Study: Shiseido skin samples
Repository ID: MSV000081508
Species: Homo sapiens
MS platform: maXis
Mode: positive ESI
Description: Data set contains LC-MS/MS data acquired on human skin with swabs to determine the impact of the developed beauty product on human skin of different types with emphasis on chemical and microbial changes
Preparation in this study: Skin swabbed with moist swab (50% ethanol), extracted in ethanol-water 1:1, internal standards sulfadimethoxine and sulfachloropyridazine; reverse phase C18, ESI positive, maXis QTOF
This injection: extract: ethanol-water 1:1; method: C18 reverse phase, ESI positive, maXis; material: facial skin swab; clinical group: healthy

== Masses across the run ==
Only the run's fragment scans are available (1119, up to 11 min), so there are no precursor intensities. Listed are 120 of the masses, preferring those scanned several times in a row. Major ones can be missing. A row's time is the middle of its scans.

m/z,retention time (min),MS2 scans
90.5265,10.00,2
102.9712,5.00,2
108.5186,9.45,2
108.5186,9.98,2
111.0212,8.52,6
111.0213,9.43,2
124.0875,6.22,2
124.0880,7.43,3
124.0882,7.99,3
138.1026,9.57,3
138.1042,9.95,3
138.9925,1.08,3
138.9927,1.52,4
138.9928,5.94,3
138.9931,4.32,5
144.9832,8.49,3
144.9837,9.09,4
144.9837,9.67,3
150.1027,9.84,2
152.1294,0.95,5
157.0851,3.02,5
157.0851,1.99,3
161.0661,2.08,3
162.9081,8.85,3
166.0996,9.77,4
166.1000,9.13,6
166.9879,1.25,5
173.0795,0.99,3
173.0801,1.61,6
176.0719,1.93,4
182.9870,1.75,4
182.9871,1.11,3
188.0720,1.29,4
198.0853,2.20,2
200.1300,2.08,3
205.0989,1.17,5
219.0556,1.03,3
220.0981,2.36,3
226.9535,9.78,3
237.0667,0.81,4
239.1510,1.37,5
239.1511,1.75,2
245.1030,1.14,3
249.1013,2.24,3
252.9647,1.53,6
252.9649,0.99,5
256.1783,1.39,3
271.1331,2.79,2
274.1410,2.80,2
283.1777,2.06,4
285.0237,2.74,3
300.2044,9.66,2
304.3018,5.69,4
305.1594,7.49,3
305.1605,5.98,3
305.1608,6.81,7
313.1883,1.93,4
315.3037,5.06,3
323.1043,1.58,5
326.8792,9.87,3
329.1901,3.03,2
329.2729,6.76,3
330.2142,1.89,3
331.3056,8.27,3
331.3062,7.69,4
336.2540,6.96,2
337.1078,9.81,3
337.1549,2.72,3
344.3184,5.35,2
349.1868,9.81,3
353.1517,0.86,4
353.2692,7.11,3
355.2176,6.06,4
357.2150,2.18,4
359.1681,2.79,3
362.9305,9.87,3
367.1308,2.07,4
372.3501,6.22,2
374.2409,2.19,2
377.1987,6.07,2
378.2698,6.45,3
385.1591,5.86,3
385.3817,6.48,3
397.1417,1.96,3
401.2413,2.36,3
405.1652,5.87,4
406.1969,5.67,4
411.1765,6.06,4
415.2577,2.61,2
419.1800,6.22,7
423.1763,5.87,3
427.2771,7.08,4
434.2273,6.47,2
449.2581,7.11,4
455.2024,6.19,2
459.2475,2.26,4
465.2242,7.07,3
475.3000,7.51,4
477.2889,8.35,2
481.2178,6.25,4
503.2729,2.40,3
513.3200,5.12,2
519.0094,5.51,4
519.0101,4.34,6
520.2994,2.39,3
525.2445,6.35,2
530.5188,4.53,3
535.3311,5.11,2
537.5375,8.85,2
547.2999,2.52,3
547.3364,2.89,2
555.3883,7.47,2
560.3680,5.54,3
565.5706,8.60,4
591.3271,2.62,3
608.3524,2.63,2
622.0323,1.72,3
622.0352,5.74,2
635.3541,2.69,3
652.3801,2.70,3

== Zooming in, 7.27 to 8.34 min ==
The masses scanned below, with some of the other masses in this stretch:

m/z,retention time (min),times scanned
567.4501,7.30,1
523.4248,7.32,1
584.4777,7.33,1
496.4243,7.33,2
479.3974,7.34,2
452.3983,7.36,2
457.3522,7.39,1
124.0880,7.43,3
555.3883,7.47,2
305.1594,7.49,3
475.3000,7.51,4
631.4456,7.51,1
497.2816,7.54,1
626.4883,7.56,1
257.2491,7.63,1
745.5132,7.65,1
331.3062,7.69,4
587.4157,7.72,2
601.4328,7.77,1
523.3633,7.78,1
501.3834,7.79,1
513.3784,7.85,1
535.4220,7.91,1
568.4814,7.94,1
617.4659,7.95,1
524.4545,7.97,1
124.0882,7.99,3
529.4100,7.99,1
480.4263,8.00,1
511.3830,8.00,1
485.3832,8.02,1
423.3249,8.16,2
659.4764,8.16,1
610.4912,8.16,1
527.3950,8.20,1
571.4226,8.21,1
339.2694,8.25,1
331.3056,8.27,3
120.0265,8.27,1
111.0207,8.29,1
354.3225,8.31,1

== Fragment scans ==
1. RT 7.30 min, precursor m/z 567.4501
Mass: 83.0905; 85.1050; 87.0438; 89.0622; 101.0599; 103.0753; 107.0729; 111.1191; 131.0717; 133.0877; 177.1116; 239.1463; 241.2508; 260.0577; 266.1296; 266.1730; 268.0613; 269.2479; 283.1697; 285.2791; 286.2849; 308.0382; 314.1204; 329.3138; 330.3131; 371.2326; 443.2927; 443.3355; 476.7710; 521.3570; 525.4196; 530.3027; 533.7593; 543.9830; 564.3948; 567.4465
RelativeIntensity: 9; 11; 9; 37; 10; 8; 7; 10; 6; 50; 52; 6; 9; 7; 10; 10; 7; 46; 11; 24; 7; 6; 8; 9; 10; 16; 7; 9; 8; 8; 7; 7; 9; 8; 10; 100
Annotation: Tentative composition C30H63O9+.

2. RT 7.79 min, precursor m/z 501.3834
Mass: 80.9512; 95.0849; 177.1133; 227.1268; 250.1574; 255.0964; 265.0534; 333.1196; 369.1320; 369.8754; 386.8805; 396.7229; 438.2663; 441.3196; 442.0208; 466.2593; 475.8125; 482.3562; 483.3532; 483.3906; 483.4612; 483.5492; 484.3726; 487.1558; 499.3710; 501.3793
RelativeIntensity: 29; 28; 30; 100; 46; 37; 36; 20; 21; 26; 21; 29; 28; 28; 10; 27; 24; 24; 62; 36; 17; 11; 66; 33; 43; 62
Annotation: Tentative composition C28H53O7+. A better scan would help confirm this. Some main peaks are unassigned, so the spectrum may be mixed.

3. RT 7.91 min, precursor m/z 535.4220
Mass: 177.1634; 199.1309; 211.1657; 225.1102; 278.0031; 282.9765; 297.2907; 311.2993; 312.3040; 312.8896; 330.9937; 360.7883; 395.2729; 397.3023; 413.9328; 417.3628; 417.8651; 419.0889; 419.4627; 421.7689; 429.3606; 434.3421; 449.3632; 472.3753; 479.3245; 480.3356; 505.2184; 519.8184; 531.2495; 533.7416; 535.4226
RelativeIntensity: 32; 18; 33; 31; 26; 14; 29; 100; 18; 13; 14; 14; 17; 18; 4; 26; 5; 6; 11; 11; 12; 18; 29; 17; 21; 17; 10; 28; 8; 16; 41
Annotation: Ion formula C29H59O8+; adduct and structure open. A better scan would help confirm this.

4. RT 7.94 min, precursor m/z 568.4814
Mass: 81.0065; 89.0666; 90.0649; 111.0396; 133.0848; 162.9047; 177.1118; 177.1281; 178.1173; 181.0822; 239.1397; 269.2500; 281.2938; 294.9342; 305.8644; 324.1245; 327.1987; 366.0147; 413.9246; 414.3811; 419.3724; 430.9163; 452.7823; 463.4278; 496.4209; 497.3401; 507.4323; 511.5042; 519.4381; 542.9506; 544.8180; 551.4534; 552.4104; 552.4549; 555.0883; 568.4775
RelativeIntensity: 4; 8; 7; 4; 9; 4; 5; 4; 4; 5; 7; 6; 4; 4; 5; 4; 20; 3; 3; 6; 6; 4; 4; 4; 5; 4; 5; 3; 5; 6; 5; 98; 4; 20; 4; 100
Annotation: Tentatively CCCCCCCCCCCCCCCCOCCOCCOCCOCCOCCOCCOCCO or a related isomer (C30H62O8, [M+NH4]+). A better scan would help confirm this. Estimated probability 0.58.
Peaks:
  269.2500 C17H33O2+
  327.1987 C14H31O8+
  419.3724 C24H51O5+
  551.4534 C30H63O8+
  568.4775 C30H66NO8+ precursor

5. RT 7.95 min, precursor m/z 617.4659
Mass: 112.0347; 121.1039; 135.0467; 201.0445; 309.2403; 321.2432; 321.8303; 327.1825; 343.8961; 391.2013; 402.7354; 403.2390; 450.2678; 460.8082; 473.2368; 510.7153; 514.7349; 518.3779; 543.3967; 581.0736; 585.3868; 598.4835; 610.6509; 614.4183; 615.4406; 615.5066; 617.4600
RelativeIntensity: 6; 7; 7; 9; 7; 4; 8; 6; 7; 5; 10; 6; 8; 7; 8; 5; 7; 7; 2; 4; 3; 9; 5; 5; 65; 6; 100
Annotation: Tentative composition C32H66NaO9+. This ion alone may not settle the call.

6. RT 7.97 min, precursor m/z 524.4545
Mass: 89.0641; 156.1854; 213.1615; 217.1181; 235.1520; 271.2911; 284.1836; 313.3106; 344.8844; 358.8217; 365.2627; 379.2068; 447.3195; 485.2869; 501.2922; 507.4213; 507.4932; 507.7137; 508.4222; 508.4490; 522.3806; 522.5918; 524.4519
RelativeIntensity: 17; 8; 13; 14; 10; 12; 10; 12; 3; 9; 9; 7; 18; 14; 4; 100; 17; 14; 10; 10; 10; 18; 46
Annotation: Tentative composition C28H62NO7+. A better scan would help confirm this.

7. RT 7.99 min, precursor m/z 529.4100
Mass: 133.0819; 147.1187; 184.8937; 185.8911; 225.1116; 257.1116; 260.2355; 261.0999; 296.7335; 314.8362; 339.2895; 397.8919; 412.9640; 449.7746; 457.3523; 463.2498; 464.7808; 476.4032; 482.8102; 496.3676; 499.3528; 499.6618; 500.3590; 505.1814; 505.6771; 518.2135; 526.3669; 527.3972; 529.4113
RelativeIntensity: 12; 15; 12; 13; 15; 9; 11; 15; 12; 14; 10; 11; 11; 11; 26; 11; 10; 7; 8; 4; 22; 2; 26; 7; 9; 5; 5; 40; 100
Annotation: Ion formula C28H58NaO7+; adduct and structure open. This ion alone may not settle the call.

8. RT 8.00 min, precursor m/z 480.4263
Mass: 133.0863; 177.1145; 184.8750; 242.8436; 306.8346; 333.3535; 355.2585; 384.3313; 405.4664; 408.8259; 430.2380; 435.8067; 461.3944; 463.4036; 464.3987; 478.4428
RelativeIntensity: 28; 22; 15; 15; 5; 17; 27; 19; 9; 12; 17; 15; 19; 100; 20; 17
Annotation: Ion formula C26H58NO6+; adduct and structure open. A better scan would help confirm this.

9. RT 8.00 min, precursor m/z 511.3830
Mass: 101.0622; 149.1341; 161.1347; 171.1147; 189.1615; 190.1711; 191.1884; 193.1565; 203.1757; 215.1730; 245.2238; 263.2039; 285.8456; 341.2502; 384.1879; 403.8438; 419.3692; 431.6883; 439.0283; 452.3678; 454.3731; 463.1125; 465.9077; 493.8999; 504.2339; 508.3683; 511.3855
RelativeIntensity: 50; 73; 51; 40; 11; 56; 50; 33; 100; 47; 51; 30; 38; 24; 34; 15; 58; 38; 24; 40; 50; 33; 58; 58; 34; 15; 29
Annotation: Tentative composition C33H51O4+. A better scan would help confirm this. Some main peaks are unassigned, so the spectrum may be mixed.

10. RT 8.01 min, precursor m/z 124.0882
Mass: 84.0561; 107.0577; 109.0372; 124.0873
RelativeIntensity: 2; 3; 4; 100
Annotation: Tentative composition C6H10N3+. A better scan would help confirm this.

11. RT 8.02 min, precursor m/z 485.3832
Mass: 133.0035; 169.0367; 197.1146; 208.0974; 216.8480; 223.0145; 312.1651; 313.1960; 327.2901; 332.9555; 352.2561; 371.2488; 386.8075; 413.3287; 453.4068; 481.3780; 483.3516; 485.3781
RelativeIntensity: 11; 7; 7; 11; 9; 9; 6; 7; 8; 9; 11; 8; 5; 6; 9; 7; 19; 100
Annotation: Tentative composition C26H54NaO6+. This ion alone may not settle the call.

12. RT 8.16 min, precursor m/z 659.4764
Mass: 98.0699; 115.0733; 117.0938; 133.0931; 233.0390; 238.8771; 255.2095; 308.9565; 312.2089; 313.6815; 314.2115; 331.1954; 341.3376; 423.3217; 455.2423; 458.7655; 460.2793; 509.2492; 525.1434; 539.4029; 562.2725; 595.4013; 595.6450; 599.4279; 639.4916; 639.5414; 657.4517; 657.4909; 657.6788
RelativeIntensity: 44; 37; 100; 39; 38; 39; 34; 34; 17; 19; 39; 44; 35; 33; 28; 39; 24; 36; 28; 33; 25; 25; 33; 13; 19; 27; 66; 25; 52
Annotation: Tentative composition C34H68NaO10+. This ion alone may not settle the call.

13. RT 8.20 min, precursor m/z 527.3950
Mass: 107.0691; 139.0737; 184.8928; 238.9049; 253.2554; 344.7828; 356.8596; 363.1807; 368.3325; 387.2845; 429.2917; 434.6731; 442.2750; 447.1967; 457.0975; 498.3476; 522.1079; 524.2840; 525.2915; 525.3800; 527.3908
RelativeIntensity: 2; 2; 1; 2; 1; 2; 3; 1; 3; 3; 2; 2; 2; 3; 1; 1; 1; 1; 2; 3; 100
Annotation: Ion formula C28H56NaO7+; adduct and structure open. This ion alone may not settle the call.

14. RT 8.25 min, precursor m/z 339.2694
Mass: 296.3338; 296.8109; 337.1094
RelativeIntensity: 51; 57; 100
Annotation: Tentative composition C22H36NaO+. This ion alone may not settle the call.

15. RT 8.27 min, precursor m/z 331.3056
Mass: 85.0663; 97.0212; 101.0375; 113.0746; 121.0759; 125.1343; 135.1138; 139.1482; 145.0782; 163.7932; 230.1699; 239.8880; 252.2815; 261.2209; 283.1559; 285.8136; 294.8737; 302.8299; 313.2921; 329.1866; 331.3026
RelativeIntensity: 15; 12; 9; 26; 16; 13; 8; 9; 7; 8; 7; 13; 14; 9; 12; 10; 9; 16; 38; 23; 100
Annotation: Fragments with one fitting formula: 139.1482 C10H19+, 125.1343 C9H17+.

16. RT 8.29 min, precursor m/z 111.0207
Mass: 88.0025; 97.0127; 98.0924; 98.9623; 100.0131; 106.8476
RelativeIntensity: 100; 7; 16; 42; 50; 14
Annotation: Tentative composition C2H8O3P+. A better scan would help confirm this.

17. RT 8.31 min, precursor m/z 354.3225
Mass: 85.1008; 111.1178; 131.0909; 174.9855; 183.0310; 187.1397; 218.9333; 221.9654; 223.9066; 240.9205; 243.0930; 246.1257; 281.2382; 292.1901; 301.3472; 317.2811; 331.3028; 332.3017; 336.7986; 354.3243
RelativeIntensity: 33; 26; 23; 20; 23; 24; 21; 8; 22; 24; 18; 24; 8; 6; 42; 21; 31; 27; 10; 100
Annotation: Fragments with one fitting formula: 111.1178 C8H15+, 85.1008 C6H13+.

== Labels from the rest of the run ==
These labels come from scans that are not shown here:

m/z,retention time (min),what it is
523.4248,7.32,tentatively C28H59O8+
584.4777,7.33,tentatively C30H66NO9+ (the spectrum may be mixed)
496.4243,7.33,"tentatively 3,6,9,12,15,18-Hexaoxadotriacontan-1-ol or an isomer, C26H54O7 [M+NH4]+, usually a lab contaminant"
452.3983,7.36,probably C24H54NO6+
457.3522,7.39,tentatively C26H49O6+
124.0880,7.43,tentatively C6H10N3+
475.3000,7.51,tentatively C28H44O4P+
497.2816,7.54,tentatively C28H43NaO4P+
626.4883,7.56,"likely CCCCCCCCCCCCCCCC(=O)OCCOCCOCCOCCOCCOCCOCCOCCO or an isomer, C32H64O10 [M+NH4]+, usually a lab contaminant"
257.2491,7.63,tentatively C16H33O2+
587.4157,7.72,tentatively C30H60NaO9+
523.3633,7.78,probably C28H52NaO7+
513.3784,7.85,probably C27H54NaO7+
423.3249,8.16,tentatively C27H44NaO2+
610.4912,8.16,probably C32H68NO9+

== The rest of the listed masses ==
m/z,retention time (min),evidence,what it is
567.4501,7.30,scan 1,tentatively C30H63O9+
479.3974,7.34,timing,"probably [M+H]+ of the molecule that gives 496.4243 (tentatively 3,6,9,12,15,18-Hexaoxadotriacontan-1-ol or an isomer), usually a lab contaminant"
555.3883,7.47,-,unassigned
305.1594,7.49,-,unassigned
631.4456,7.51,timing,"probably [M+Na]+ of the molecule that gives 626.4883 (C32H64O10), usually a lab contaminant"
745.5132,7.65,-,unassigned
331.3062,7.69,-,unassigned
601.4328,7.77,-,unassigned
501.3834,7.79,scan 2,tentatively C28H53O7+ (the spectrum may be mixed)
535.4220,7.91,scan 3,probably C29H59O8+
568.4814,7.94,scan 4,"tentatively CCCCCCCCCCCCCCCCOCCOCCOCCOCCOCCOCCOCCO or an isomer, C30H62O8 [M+NH4]+, usually a lab contaminant"
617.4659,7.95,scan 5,tentatively C32H66NaO9+
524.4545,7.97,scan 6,tentatively C28H62NO7+
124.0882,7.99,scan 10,tentatively C6H10N3+
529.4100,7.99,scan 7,probably C28H58NaO7+
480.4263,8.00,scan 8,probably C26H58NO6+
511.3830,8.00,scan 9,tentatively C33H51O4+ (the spectrum may be mixed)
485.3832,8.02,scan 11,tentatively C26H54NaO6+
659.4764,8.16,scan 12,tentatively C34H68NaO10+
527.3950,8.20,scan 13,probably C28H56NaO7+
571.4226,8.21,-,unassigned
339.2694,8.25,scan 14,tentatively C22H36NaO+
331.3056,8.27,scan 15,unassigned
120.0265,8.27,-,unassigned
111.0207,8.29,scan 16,tentatively C2H8O3P+
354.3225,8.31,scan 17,unassigned

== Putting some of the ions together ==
- At 7.33 min, 2 masses probably come from one molecule, tentatively 3,6,9,12,15,18-Hexaoxadotriacontan-1-ol or an isomer (C26H54O7), usually a lab contaminant: 496.4243 [M+NH4]+ and 479.3974 [M+H]+.
- At 7.56 min, 2 masses probably come from one molecule, likely CCCCCCCCCCCCCCCC(=O)OCCOCCOCCOCCOCCOCCOCCOCCO or an isomer (C32H64O10), usually a lab contaminant: 626.4883 [M+NH4]+ and 631.4456 [M+Na]+.